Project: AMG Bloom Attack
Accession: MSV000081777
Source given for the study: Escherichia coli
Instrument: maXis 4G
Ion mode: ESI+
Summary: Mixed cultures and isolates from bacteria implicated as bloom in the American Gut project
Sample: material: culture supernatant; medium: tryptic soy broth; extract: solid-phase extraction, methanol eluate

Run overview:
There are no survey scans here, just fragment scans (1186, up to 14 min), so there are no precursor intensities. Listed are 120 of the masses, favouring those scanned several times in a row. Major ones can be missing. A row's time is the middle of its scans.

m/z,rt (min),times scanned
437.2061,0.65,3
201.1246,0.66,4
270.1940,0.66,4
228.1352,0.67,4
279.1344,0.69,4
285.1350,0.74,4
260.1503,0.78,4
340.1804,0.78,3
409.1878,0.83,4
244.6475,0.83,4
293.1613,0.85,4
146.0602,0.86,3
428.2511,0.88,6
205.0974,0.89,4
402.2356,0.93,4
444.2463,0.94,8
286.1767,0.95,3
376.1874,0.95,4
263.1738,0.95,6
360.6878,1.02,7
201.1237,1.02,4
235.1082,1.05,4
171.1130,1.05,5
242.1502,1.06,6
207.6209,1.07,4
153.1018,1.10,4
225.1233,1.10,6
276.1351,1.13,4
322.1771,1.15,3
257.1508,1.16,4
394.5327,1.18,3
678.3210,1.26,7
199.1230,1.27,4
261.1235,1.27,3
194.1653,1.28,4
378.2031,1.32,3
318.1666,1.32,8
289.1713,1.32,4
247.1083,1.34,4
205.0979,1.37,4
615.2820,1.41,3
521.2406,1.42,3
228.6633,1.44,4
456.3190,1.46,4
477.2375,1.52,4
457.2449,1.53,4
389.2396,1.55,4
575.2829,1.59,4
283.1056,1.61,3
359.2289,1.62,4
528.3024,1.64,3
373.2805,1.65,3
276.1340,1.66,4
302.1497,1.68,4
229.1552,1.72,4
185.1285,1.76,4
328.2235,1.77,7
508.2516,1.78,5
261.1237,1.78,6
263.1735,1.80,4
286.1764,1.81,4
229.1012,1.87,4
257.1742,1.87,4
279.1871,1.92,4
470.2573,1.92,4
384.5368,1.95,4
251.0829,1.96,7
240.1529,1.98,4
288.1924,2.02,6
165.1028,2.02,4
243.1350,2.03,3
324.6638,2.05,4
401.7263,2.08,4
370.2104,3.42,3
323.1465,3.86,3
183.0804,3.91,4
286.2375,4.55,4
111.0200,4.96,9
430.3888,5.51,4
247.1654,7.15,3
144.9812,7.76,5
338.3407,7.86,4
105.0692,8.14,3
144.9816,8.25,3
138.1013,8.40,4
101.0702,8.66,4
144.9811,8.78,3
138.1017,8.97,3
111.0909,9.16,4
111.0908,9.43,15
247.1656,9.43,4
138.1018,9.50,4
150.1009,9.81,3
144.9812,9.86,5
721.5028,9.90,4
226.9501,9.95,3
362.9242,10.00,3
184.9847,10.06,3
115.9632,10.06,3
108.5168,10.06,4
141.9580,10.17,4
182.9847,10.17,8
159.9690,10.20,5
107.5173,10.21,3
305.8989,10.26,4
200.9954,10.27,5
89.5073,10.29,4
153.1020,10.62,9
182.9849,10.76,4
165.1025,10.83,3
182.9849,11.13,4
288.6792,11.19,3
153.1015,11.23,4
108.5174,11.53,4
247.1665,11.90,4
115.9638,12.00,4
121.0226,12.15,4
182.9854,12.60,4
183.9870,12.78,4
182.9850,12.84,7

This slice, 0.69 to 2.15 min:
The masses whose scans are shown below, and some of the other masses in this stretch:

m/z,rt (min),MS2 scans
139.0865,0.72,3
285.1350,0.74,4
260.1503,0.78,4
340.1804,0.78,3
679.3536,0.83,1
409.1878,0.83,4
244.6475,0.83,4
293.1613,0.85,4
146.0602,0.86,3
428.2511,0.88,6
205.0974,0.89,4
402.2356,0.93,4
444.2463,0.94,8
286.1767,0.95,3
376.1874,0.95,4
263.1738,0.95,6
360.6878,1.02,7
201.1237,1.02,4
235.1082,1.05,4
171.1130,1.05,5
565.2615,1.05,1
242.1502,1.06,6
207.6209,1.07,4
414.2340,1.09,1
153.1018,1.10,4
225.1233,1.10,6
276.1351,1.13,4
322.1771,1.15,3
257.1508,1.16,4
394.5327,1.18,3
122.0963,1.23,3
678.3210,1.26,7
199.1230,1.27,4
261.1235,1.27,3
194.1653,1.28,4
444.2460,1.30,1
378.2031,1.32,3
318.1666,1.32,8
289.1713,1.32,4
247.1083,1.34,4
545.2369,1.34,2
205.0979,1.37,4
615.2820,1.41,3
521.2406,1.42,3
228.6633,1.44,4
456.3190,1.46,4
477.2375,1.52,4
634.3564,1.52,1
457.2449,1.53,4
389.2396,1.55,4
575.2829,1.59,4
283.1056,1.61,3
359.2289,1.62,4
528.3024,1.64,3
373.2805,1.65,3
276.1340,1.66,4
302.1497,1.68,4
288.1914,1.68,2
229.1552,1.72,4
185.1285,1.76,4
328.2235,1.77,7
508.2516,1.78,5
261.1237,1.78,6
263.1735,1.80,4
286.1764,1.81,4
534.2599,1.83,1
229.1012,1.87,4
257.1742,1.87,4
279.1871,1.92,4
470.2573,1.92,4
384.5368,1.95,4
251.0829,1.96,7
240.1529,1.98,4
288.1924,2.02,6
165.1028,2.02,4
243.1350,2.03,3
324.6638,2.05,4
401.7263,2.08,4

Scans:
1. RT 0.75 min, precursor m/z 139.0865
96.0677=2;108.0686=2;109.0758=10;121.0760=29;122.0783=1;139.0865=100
Likely formula C7H10N2O ([M+H]+, ion C7H11N2O+).
Assigned peaks:
  109.0758 C6H9N2+ loss of CH2O
  121.0760 C7H9N2+ loss of H2O
  139.0865 C7H11N2O+ (precursor)
Chance of each structure for C7H10N2O [M+H]+:
  2-(3-methylpyrazin-2-yl)ethanol, Cc1nccnc1CCO 0.24
  2-(6-methylpyrazin-2-yl)ethanol, Cc1cncc(CCO)n1 0.21
  2-(5-methylpyrazin-2-yl)ethanol, Cc1cnc(CCO)cn1 0.05
  3-(2-methyl-1H-imidazol-5-yl)prop-2-en-1-ol, Cc1ncc(C=CCO)[nH]1 0.03
  not listed 0.47

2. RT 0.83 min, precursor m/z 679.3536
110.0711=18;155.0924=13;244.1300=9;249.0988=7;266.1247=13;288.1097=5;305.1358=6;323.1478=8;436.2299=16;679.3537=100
Likely formula C29H46N10O9 ([M+H]+, ion C29H47N10O9+). Likely class: Polypeptides.
Assigned peaks:
  110.0711 C5H8N3+
  155.0924 C6H11N4O+
  679.3537 C29H47N10O9+ (precursor)

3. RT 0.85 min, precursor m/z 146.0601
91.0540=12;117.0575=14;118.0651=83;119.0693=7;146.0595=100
Composition C9H8NO+; not identified further.
Assigned peaks:
  91.0540 C7H7+ loss of C2HNO
  118.0651 C8H8N+ loss of CO
  146.0595 C9H8NO+ (precursor)

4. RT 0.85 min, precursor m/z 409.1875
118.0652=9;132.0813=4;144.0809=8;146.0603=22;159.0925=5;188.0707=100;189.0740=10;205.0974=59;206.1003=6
Composition C22H25N4O4+; not identified further.
Assigned peaks:
  118.0652 C8H8N+
  132.0813 C9H10N+
  144.0809 C10H10N+
  146.0603 C9H8NO+
  159.0925 C10H11N2+
  188.0707 C11H10NO2+
  205.0974 C11H13N2O2+

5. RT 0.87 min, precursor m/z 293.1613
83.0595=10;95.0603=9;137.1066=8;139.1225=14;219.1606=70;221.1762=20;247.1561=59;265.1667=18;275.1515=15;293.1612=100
Composition C14H21N4O3+; not identified further. Likely class: Carboxylic acids and derivatives.
Assigned peaks:
  83.0595 C4H7N2+
  95.0603 C5H7N2+ loss of C9H14N2O3
  137.1066 C8H13N2+ loss of C6H8N2O3
  139.1225 C8H15N2+ loss of C6H6N2O3
  219.1606 C12H19N4+ loss of C2H2O3
  221.1762 C12H21N4+ loss of C2O3
  247.1561 C13H19N4O+ loss of CH2O2
  265.1667 C13H21N4O2+ loss of CO
  275.1515 C14H19N4O2+ loss of H2O
  293.1612 C14H21N4O3+ (precursor)
Chance of each structure for C14H20N4O3 [M+H]+:
  CC(C)CC1NC=CN(C(Cc2cnc[nH]2)C(=O)O)C1=O (in silico) 0.10
  not listed 0.90

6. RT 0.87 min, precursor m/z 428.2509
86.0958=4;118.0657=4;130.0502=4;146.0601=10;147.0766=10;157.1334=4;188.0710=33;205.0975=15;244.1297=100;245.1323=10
Likely formula C19H33N5O6 ([M+H]+, ion C19H34N5O6+). Likely class: Polypeptides.
Assigned peaks:
  86.0958 C5H12N+
  118.0657 C8H8N+
  130.0502 C5H8NO3+
  146.0601 C9H8NO+
  147.0766 C5H11N2O3+
  157.1334 C8H17N2O+
  188.0710 C11H10NO2+
  205.0975 C11H13N2O2+
  244.1297 C10H18N3O4+ loss of C9H16N2O2
Chance of each structure for C19H33N5O6 [M+H]+:
  CC(C)CC(NC(=O)C(C)N)C(=O)N1CCCC1C(=O)NC(CCC(N)=O)C(=O)O (in silico) 0.13
  CCC(C)C(NC(=O)C(C)N)C(=O)N1CCCC1C(=O)NC(CCC(N)=O)C(=O)O (in silico) 0.08
  not listed 0.79

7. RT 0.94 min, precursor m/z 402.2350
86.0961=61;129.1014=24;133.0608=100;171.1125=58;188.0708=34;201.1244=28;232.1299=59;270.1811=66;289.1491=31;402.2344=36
Likely formula C17H31N5O6 ([M+H]+, ion C17H32N5O6+). Likely class: Polypeptides.
Assigned peaks:
  86.0961 C5H12N+
  129.1014 C6H13N2O+
  133.0608 C4H9N2O3+
  171.1125 C8H15N2O2+
  188.0708 C11H10NO2+
  201.1244 C9H17N2O3+
  270.1811 C13H24N3O3+ loss of C4H8N2O3
  289.1491 C11H21N4O5+ loss of C6H11NO
  402.2344 C17H32N5O6+ (precursor)
Chance of each structure for C17H31N5O6 [M+H]+:
  CCC(C)C(N)C(=O)NCC(=O)NC(C(=O)NC(CC(N)=O)C(=O)O)C(C)C (in silico) 0.07
  CC(C)CC(N)C(=O)NCC(=O)NC(C(=O)NC(CC(N)=O)C(=O)O)C(C)C (in silico) 0.05
  not listed 0.88

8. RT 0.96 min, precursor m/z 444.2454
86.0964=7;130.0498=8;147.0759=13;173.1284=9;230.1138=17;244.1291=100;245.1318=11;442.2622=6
Likely formula C19H33N5O7 ([M+H]+, ion C19H34N5O7+).
Assigned peaks:
  86.0964 C5H12N+
  130.0498 C5H8NO3+
  147.0759 C5H11N2O3+
  173.1284 C8H17N2O2+
  230.1138 C9H16N3O4+
  244.1291 C10H18N3O4+
Chance of each structure for C19H33N5O7 [M+H]+:
  CCC(C)C(NC(=O)C(N)CO)C(=O)N1CCCC1C(=O)NC(CCC(N)=O)C(=O)O (in silico) 0.09
  CC(C)CC(NC(=O)C(N)CO)C(=O)N1CCCC1C(=O)NC(CCC(N)=O)C(=O)O (in silico) 0.06
  not listed 0.85

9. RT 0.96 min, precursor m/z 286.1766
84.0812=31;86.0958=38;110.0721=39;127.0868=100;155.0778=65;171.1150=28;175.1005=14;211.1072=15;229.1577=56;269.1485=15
Likely formula C13H23N3O4 ([M+H]+, ion C13H24N3O4+).
Assigned peaks:
  84.0812 C5H10N+
  86.0958 C5H12N+
  110.0721 C5H8N3+ loss of C8H16O4
  127.0868 C6H11N2O+ loss of C7H13NO3
  211.1072 C10H15N2O3+ loss of C3H9NO
  269.1485 C13H21N2O4+ loss of NH3
Chance of each structure for C13H23N3O4 [M+H]+:
  Gly-Pro-Leu, CC(C)CC(NC(=O)C1CCCN1C(=O)CN)C(=O)O 0.22
  Gly-Pro-Ile, CCC(C)C(NC(=O)C1CCCN1C(=O)CN)C(=O)O 0.22
  not listed 0.56

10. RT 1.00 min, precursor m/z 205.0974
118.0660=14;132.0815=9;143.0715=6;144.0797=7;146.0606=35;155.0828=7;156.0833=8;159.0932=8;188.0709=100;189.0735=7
Neutral formula C11H12N2O2 ([M+H]+); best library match Tryptophan, SMILES NC(Cc1c[nH]c2ccccc12)C(=O)O. Could also be O=C(O)CNCc1c[nH]c2ccccc12. Class: Indoles and derivatives.
Assigned peaks:
  118.0660 C8H8N+ loss of C3H5NO2
  132.0815 C9H10N+ loss of C2H3NO2
  144.0797 C10H10N+ loss of CH3NO2
  146.0606 C9H8NO+ loss of C2H5NO
  188.0709 C11H10NO2+ loss of NH3

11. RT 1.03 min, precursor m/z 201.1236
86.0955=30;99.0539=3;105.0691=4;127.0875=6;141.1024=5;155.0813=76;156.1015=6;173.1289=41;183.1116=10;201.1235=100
Likely formula C9H16N2O3 ([M+H]+, ion C9H17N2O3+). Likely class: Carboxylic acids and derivatives.
Assigned peaks:
  86.0955 C5H12N+ loss of C4H5NO3
  99.0539 C4H7N2O+ loss of C5H10O2
  105.0691 C8H9+
  127.0875 C6H11N2O+ loss of C3H6O2
  141.1024 C7H13N2O+ loss of C2H4O2
  155.0813 C7H11N2O2+ loss of C2H6O
  156.1015 C8H14NO2+ loss of CH3NO
  173.1289 C8H17N2O2+ loss of CO
  183.1116 C9H15N2O2+ loss of H2O
  201.1235 C9H17N2O3+ (precursor)
Chance of each structure for C9H16N2O3 [M+H]+:
  CC(C)CC1N=C(O)C(CO)N=C1O 0.32
  Cyclo-(Ile-Ser), CCC(C)C1NC(=O)C(CO)NC1=O 0.15
  1,3-diethyl-6-(hydroxymethyl)piperazine-2,5-dione, CCC1NC(=O)C(CO)N(CC)C1=O 0.06
  not listed 0.47

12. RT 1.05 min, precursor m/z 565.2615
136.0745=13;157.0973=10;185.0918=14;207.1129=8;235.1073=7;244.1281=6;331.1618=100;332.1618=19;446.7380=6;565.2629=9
Likely formula C25H36N6O9 ([M+H]+, ion C25H37N6O9+).
Assigned peaks:
  136.0745 C8H10NO+
  157.0973 C7H13N2O2+
  185.0918 C8H13N2O3+
  207.1129 C11H15N2O2+
  235.1073 C12H15N2O3+
  244.1281 C10H18N3O4+
  565.2629 C25H37N6O9+ (precursor)
Chance of each structure for C25H36N6O9 [M+H]+:
  CC(N)C(=O)NC(Cc1ccc(O)cc1)C(=O)N1CCCC1C(=O)NC(CO)C(=O)NCC(=O)NC(C)C(=O)O (in silico) 0.10
  CC(NC(=O)CNC(=O)C(CO)NC(=O)C1CCCN1C(=O)C(C)NC(=O)C(N)Cc1ccc(O)cc1)C(=O)O (in silico) 0.03
  not listed 0.87

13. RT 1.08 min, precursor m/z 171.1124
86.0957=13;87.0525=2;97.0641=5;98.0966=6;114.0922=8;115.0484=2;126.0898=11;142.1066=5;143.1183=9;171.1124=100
Likely formula C8H14N2O2 ([M+H]+, ion C8H15N2O2+). Likely class: Carboxylic acids and derivatives.
Assigned peaks:
  86.0957 C5H12N+ loss of C3H3NO2
  97.0641 C6H9O+ loss of C2H6N2O
  98.0966 C6H12N+ loss of C2H3NO2
  114.0922 C6H12NO+ loss of C2H3NO
  115.0484 C4H7N2O2+ loss of C4H8
  126.0898 C7H12NO+ loss of CH3NO
  143.1183 C7H15N2O+ loss of CO
  171.1124 C8H15N2O2+ (precursor)
Chance of each structure for C8H14N2O2 [M+H]+:
  3-(2-methylpropyl)piperazine-2,5-dione, CC(C)CC1NC(=O)CNC1=O 0.35
  CCC(C)C1NC(=O)CNC1=O 0.15
  not listed 0.50

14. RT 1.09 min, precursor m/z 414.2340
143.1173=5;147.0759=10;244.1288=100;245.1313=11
Likely formula C18H31N5O6 ([M+H]+, ion C18H32N5O6+). Likely class: Polypeptides.
Assigned peaks:
  143.1173 C7H15N2O+
  147.0759 C5H11N2O3+
  244.1288 C10H18N3O4+ loss of C8H14N2O2
Chance of each structure for C18H31N5O6 [M+H]+:
  CCC(C)C(NC(=O)CN)C(=O)N1CCCC1C(=O)NC(CCC(N)=O)C(=O)O (in silico) 0.11
  CC(C)CC(NC(=O)CN)C(=O)N1CCCC1C(=O)NC(CCC(N)=O)C(=O)O (in silico) 0.05
  not listed 0.84

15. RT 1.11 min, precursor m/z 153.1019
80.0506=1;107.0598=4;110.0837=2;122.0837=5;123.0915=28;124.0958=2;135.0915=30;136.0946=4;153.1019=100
Likely formula C8H12N2O ([M+H]+, ion C8H13N2O+).
Assigned peaks:
  80.0506 C5H6N+ loss of C3H7NO
  107.0598 C6H7N2+ loss of C2H6O
  123.0915 C7H11N2+ loss of CH2O
  135.0915 C8H11N2+ loss of H2O
  153.1019 C8H13N2O+ (precursor)

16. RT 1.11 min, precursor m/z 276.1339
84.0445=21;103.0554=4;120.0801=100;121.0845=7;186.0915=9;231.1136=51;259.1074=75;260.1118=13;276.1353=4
Composition C14H18N3O3+; not identified further.
Assigned peaks:
  84.0445 C4H6NO+ loss of C10H12N2O2
  103.0554 C8H7+ loss of C6H11N3O3
  120.0801 C8H10N+ loss of C6H8N2O3
  186.0915 C12H12NO+ loss of C2H6N2O2
  231.1136 C13H15N2O2+ loss of CH3NO
  259.1074 C14H15N2O3+ loss of NH3
  276.1353 C14H18N3O3+ (precursor)

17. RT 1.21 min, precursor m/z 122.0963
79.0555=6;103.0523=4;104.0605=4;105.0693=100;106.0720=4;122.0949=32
Composition C8H12N+; not identified further. Likely class: Benzene and substituted derivatives.
Assigned peaks:
  79.0555 C6H7+ loss of C2H5N
  105.0693 C8H9+ loss of NH3
  122.0949 C8H12N+ (precursor)

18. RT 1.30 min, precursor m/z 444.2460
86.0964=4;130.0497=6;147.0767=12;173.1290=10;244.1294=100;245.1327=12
Likely formula C19H33N5O7 ([M+H]+, ion C19H34N5O7+).
Assigned peaks:
  86.0964 C5H12N+
  130.0497 C5H8NO3+
  147.0767 C5H11N2O3+
  173.1290 C8H17N2O2+
  244.1294 C10H18N3O4+
Chance of each structure for C19H33N5O7 [M+H]+:
  CCC(C)C(NC(=O)C(N)CO)C(=O)N1CCCC1C(=O)NC(CCC(N)=O)C(=O)O (in silico) 0.13
  CC(C)CC(NC(=O)C(N)CO)C(=O)N1CCCC1C(=O)NC(CCC(N)=O)C(=O)O (in silico) 0.06
  not listed 0.81

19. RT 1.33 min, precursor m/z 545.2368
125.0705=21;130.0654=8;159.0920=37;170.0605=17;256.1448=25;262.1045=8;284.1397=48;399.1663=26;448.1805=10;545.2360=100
Likely formula C25H32N6O8 ([M+H]+, ion C25H33N6O8+).
Assigned peaks:
  125.0705 C6H9N2O+
  130.0654 C9H8N+
  159.0920 C10H11N2+
  170.0605 C11H8NO+
  256.1448 C15H18N3O+
  399.1663 C20H23N4O5+ loss of C5H10N2O3
  448.1805 C20H26N5O7+ loss of C5H7NO
  545.2360 C25H33N6O8+ (precursor)
Chance of each structure for C25H32N6O8 [M+H]+:
  NC(=O)CCC(NC(=O)C(CC(=O)O)NC(=O)C(Cc1c[nH]c2ccccc12)NC(=O)C1CCCN1)C(=O)O (in silico) 0.21
  not listed 0.79

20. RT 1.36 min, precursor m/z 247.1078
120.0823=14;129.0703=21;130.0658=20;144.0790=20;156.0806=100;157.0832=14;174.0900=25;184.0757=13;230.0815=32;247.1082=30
Composition C13H15N2O3+; not identified further.
Assigned peaks:
  129.0703 C10H9+ loss of C3H6N2O3
  130.0658 C9H8N+ loss of C4H7NO3
  144.0790 C10H10N+ loss of C3H5NO3
  156.0806 C11H10N+ loss of C2H5NO3
  174.0900 C11H12NO+ loss of C2H3NO2
  184.0757 C12H10NO+ loss of CH5NO2
  230.0815 C13H12NO3+ loss of NH3
  247.1082 C13H15N2O3+ (precursor)

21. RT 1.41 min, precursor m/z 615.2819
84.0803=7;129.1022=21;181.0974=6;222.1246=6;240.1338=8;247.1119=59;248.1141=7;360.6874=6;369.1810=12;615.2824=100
Likely formula C26H42N6O9S ([M+H]+, ion C26H43N6O9S+). Likely class: Polypeptides.
Assigned peaks:
  84.0803 C5H10N+
  129.1022 C6H13N2O+
  181.0974 C9H13N2O2+
  240.1338 C11H18N3O3+
  615.2824 C26H43N6O9S+ (precursor)
Chance of each structure for C26H42N6O9S [M+H]+:
  CSCCC(NC(=O)C1CCCN1C(=O)C(CCC(=O)O)NC(=O)C(CCCCN)NC(=O)C1CCC(=O)N1)C(=O)O (in silico) 0.23
  not listed 0.77

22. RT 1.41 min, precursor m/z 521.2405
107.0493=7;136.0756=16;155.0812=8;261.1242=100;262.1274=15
Composition C28H33N4O6+; not identified further. Likely class: Carboxylic acids and derivatives.
Assigned peaks:
  107.0493 C7H7O+
  136.0756 C8H10NO+
  155.0812 C7H11N2O2+

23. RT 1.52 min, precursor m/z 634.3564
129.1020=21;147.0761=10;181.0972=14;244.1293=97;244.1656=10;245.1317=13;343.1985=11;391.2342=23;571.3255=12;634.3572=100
Likely formula C30H47N7O8 ([M+H]+, ion C30H48N7O8+). Likely class: Carboxylic acids and derivatives.
Assigned peaks:
  129.1020 C6H13N2O+
  147.0761 C5H11N2O3+
  181.0972 C9H13N2O2+
  244.1656 C11H22N3O3+
  571.3255 C29H43N6O6+ loss of CH5NO2
  634.3572 C30H48N7O8+ (precursor)
Chance of each structure for C30H47N7O8 [M+H]+:
  CC(C)C(NC(=O)C(CCCCN)NC(=O)C(N)Cc1ccc(O)cc1)C(=O)N1CCCC1C(=O)NC(CCC(N)=O)C(=O)O (in silico) 0.21
  CC(C)C(NC(=O)C(Cc1ccc(O)cc1)NC(=O)C(N)CCCCN)C(=O)N1CCCC1C(=O)NC(CCC(N)=O)C(=O)O (in silico) 0.04
  not listed 0.75

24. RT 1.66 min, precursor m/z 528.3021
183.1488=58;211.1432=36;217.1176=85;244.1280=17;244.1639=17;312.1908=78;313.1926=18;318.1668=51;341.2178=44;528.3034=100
Likely formula C24H41N5O8 ([M+H]+, ion C24H42N5O8+).
Assigned peaks:
  183.1488 C10H19N2O+
  211.1432 C11H19N2O2+
  217.1176 C9H17N2O4+
  244.1280 C10H18N3O4+
  244.1639 C11H22N3O3+
  312.1908 C15H26N3O4+
  528.3034 C24H42N5O8+ (precursor)
Chance of each structure for C24H41N5O8 [M+H]+:
  CCC(C)C(NC(=O)C1CCCN1)C(=O)NC(C(=O)N1CCCC1C(=O)NC(C(=O)O)C(C)O)C(C)O (in silico) 0.08
  CC(C)CC(NC(=O)C1CCCN1)C(=O)NC(C(=O)N1CCCC1C(=O)NC(C(=O)O)C(C)O)C(C)O (in silico) 0.05
  not listed 0.87

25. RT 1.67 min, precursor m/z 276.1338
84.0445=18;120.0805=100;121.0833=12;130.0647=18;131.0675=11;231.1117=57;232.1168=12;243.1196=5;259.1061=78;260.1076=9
Composition C14H18N3O3+; not identified further. Likely class: Carboxylic acids and derivatives.
Assigned peaks:
  84.0445 C4H6NO+ loss of C10H12N2O2
  120.0805 C8H10N+ loss of C6H8N2O3
  130.0647 C9H8N+ loss of C5H10N2O3
  231.1117 C13H15N2O2+ loss of CH3NO
  259.1061 C14H15N2O3+ loss of NH3

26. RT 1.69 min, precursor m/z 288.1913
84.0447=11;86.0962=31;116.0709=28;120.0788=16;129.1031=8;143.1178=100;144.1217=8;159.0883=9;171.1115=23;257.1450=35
Likely formula C13H25N3O4 ([M+H]+, ion C13H26N3O4+).
Assigned peaks:
  84.0447 C4H6NO+
  86.0962 C5H12N+
  116.0709 C5H10NO2+ loss of C8H16N2O2
  120.0788 C8H10N+
  129.1031 C6H13N2O+ loss of C7H13NO3
  143.1178 C7H15N2O+ loss of C6H11NO3
  171.1115 C8H15N2O2+ loss of C5H11NO2
Chance of each structure for C13H25N3O4 [M+H]+:
  Gly-Leu-Val, CC(C)CC(NC(=O)CN)C(=O)NC(C(=O)O)C(C)C 0.14
  Gly-Ile-Val, CCC(C)C(NC(=O)CN)C(=O)NC(C(=O)O)C(C)C 0.09
  not listed 0.77

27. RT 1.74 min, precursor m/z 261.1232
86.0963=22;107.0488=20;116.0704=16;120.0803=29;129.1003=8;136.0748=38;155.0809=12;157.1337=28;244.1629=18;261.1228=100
[M+H]+ of C14H16N2O3: cyclo(tyrosyl-prolyl), O=C1NC(Cc2ccc(O)cc2)C(=O)N2CCCC12, or an isomer much like it.
Assigned peaks:
  86.0963 C5H12N+ loss of C9H5NO3
  107.0488 C7H7O+ loss of C7H10N2O2
  116.0704 C5H10NO2+ loss of C9H7NO
  120.0803 C8H10N+ loss of C6H7NO3
  129.1003 C6H13N2O+ loss of C8H4O2
  136.0748 C8H10NO+ loss of C6H7NO2
  155.0809 C7H11N2O2+ loss of C7H6O
  261.1228 C14H17N2O3+ (precursor)
Chance of each structure for C14H16N2O3 [M+H]+:
  cyclo(tyrosyl-prolyl), O=C1NC(Cc2ccc(O)cc2)C(=O)N2CCCC12 0.47
  O=C1NC2CCCN(C2=O)C1Cc1ccc(O)cc1 0.05
  not listed 0.48

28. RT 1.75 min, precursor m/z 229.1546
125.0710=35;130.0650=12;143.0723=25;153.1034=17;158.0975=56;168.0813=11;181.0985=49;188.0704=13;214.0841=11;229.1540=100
Ion formula probably C11H21N2O3+.
Assigned peaks:
  125.0710 C6H9N2O+ loss of C5H12O2
  130.0650 C9H8N+
  153.1034 C8H13N2O+ loss of C3H8O2
  158.0975 C11H12N+
  181.0985 C9H13N2O2+
  229.1540 C11H21N2O3+ (precursor)

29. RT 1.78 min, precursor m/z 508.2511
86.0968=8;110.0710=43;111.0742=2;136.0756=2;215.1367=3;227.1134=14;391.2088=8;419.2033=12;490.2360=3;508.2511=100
Likely formula C22H33N7O7 ([M+H]+, ion C22H34N7O7+). Likely class: Polypeptides.
Assigned peaks:
  86.0968 C5H12N+
  110.0710 C5H8N3+
  136.0756 C8H10NO+
  391.2088 C18H27N6O4+ loss of C4H7NO3
  419.2033 C19H27N6O5+ loss of C3H7NO2
  490.2360 C22H32N7O6+ loss of H2O
  508.2511 C22H34N7O7+ (precursor)
Chance of each structure for C22H33N7O7 [M+H]+:
  CCC(C)C(NC(=O)CNC(=O)C1CCC(=O)N1)C(=O)NC(Cc1cnc[nH]1)C(=O)NC(C)C(=O)O (in silico) 0.21
  not listed 0.79

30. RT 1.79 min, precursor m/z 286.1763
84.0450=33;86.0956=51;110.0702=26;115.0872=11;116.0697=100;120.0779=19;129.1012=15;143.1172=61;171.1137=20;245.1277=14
Likely formula C13H23N3O4 ([M+H]+, ion C13H24N3O4+).
Assigned peaks:
  84.0450 C4H6NO+
  86.0956 C5H12N+
  110.0702 C5H8N3+ loss of C8H16O4
  115.0872 C5H11N2O+ loss of C8H13NO3
  116.0697 C5H10NO2+ loss of C8H14N2O2
  129.1012 C6H13N2O+ loss of C7H11NO3
  143.1172 C7H15N2O+ loss of C6H9NO3
  171.1137 C8H15N2O2+ loss of C5H9NO2
Chance of each structure for C13H23N3O4 [M+H]+:
  Gly-Leu-Pro, CC(C)CC(NC(=O)CN)C(=O)N1CCCC1C(=O)O 0.26
  Gly-Ile-Pro, CCC(C)C(NC(=O)CN)C(=O)N1CCCC1C(=O)O 0.11
  CC(C)CC(N)C(=O)NCC(=O)N1CCCC1C(=O)O 0.05
  not listed 0.58

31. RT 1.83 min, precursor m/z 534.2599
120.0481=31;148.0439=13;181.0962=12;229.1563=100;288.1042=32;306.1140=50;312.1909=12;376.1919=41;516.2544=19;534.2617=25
Likely formula C22H39N5O8S ([M+H]+, ion C22H40N5O8S+).
Assigned peaks:
  120.0481 C4H10NOS+
  148.0439 C5H10NO2S+
  181.0962 C9H13N2O2+
  306.1140 C11H20N3O5S+
  312.1909 C15H26N3O4+
  534.2617 C22H40N5O8S+ (precursor)

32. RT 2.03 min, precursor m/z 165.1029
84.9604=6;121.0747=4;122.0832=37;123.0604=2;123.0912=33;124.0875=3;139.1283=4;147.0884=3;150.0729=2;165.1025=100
Likely formula C9H12N2O ([M+H]+, ion C9H13N2O+). Likely class: Diazines.
Assigned peaks:
  121.0747 C7H9N2+ loss of C2H4O
  123.0912 C7H11N2+ loss of C2H2O
  165.1025 C9H13N2O+ (precursor)

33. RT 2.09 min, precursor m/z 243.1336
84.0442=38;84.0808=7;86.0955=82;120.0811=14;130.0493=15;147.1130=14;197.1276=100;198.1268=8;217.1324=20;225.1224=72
Likely formula C11H18N2O4 ([M+H]+, ion C11H19N2O4+). Likely class: Carboxylic acids and derivatives.
Assigned peaks:
  84.0442 C4H6NO+ loss of C7H13NO3
  84.0808 C5H10N+ loss of C6H9NO4
  86.0955 C5H12N+ loss of C6H7NO4
  120.0811 C8H10N+ loss of C3H9NO4
  130.0493 C5H8NO3+ loss of C6H11NO
  147.1130 C6H15N2O2+ loss of C5H4O2
  197.1276 C10H17N2O2+ loss of CH2O2
  225.1224 C11H17N2O3+ loss of H2O
Chance of each structure for C11H18N2O4 [M+H]+:
  CC(C)CC1NC(=O)C(CCC(=O)O)NC1=O 0.38
  Pyroglutamylleucine, CC(C)CC(NC(=O)C1CCC(=O)N1)C(=O)O 0.06
  3-(5-butan-2-yl-3,6-dioxopiperazin-2-yl)propanoic acid, CCC(C)C1NC(=O)C(CCC(=O)O)NC1=O 0.06
  not listed 0.50

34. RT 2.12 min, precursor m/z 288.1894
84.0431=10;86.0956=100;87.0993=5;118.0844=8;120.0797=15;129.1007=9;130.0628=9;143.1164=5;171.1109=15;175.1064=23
Likely formula C13H25N3O4 ([M+H]+, ion C13H26N3O4+). Likely class: Polypeptides.
Assigned peaks:
  84.0431 C4H6NO+
  86.0956 C5H12N+
  118.0844 C5H12NO2+ loss of C8H14N2O2
  120.0797 C8H10N+
  129.1007 C6H13N2O+ loss of C7H13NO3
  143.1164 C7H15N2O+ loss of C6H11NO3
  171.1109 C8H15N2O2+ loss of C5H11NO2
  175.1064 C7H15N2O3+ loss of C6H11NO
Chance of each structure for C13H25N3O4 [M+H]+:
  Leu-Gly-Val, CC(C)CC(N)C(=O)NCC(=O)NC(C(=O)O)C(C)C 0.28
  Ile-Gly-Val, CCC(C)C(N)C(=O)NCC(=O)NC(C(=O)O)C(C)C 0.17
  not listed 0.55

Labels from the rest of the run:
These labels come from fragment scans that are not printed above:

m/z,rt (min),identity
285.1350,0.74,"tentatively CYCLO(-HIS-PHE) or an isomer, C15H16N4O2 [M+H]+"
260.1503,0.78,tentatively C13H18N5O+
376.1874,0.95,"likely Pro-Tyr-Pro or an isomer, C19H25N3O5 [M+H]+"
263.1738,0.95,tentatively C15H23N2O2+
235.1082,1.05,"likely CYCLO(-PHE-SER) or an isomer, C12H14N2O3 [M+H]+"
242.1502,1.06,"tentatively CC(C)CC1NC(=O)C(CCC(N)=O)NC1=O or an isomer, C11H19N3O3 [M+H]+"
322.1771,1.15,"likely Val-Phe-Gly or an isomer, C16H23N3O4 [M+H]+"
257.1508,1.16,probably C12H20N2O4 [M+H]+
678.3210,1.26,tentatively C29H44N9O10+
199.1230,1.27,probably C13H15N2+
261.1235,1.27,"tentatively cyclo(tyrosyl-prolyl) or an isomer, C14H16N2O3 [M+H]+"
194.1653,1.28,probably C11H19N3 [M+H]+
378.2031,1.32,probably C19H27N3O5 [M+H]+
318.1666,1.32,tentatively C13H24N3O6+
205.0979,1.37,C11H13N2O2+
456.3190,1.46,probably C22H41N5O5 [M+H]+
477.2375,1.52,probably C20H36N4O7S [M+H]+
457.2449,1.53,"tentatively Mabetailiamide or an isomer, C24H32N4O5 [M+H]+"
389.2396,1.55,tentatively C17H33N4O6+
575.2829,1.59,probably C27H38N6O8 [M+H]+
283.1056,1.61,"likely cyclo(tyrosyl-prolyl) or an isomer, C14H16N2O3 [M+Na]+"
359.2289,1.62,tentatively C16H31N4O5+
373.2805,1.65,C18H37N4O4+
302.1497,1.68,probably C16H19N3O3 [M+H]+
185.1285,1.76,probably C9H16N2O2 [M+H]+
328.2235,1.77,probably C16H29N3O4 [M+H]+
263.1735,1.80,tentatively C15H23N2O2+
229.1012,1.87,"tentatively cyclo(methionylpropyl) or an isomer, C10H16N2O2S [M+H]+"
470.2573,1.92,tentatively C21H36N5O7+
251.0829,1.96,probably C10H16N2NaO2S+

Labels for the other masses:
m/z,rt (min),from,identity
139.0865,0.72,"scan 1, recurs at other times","probably C7H10N2O [M+H]+ (perhaps background, or a peak's tail)"
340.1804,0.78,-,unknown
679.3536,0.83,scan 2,probably C29H46N10O9 [M+H]+
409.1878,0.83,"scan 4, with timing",probably [2M+H]+ of the molecule that gives 205.0974 (putatively Tryptophan or an isomer)
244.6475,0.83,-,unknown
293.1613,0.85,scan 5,C14H21N4O3+
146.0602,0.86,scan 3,C9H8NO+
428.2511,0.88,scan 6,probably C19H33N5O6 [M+H]+
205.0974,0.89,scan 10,"putatively Tryptophan or an isomer, C11H12N2O2 [M+H]+"
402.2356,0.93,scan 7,probably C17H31N5O6 [M+H]+
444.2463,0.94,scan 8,probably C19H33N5O7 [M+H]+
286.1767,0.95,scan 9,probably C13H23N3O4 [M+H]+
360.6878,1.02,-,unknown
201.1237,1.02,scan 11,probably C9H16N2O3 [M+H]+
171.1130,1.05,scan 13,probably C8H14N2O2 [M+H]+
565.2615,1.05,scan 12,probably C25H36N6O9 [M+H]+
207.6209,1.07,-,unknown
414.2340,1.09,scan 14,probably C18H31N5O6 [M+H]+
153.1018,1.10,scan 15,probably C8H12N2O [M+H]+
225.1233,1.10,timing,probably [M+H-NH3]+ of the molecule that gives 242.1502 (tentatively CC(C)CC1NC(=O)C(CCC(N)=O)NC1=O or an isomer)
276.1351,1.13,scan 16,C14H18N3O3+
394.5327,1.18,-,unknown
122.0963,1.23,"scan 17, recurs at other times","C8H12N+ (perhaps background, or a peak's tail)"
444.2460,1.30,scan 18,probably C19H33N5O7 [M+H]+
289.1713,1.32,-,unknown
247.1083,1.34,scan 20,C13H15N2O3+
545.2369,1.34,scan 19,probably C25H32N6O8 [M+H]+
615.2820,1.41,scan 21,probably C26H42N6O9S [M+H]+
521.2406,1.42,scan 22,C28H33N4O6+
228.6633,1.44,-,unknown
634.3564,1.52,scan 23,probably C30H47N7O8 [M+H]+
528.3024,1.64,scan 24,probably C24H41N5O8 [M+H]+
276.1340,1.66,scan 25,C14H18N3O3+
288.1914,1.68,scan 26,probably C13H25N3O4 [M+H]+
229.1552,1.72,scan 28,tentatively C11H21N2O3+
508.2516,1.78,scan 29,probably C22H33N7O7 [M+H]+
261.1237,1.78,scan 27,"cyclo(tyrosyl-prolyl) or an isomer, C14H16N2O3 [M+H]+"
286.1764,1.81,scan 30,probably C13H23N3O4 [M+H]+
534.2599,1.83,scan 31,probably C22H39N5O8S [M+H]+
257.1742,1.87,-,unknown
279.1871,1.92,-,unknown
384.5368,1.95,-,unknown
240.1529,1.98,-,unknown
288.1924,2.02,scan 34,probably C13H25N3O4 [M+H]+
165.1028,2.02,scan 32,probably C9H12N2O [M+H]+
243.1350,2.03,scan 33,probably C11H18N2O4 [M+H]+
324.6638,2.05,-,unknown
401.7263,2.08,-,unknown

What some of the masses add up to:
- At 0.89 min, 2 masses probably come from one molecule, putatively Tryptophan or an isomer (C11H12N2O2): 205.0974 [M+H]+ and 409.1878 [2M+H]+.
- At 1.06 min, 2 masses probably come from one molecule, tentatively CC(C)CC1NC(=O)C(CCC(N)=O)NC1=O or an isomer (C11H19N3O3): 242.1502 [M+H]+ and 225.1233 [M+H-NH3]+.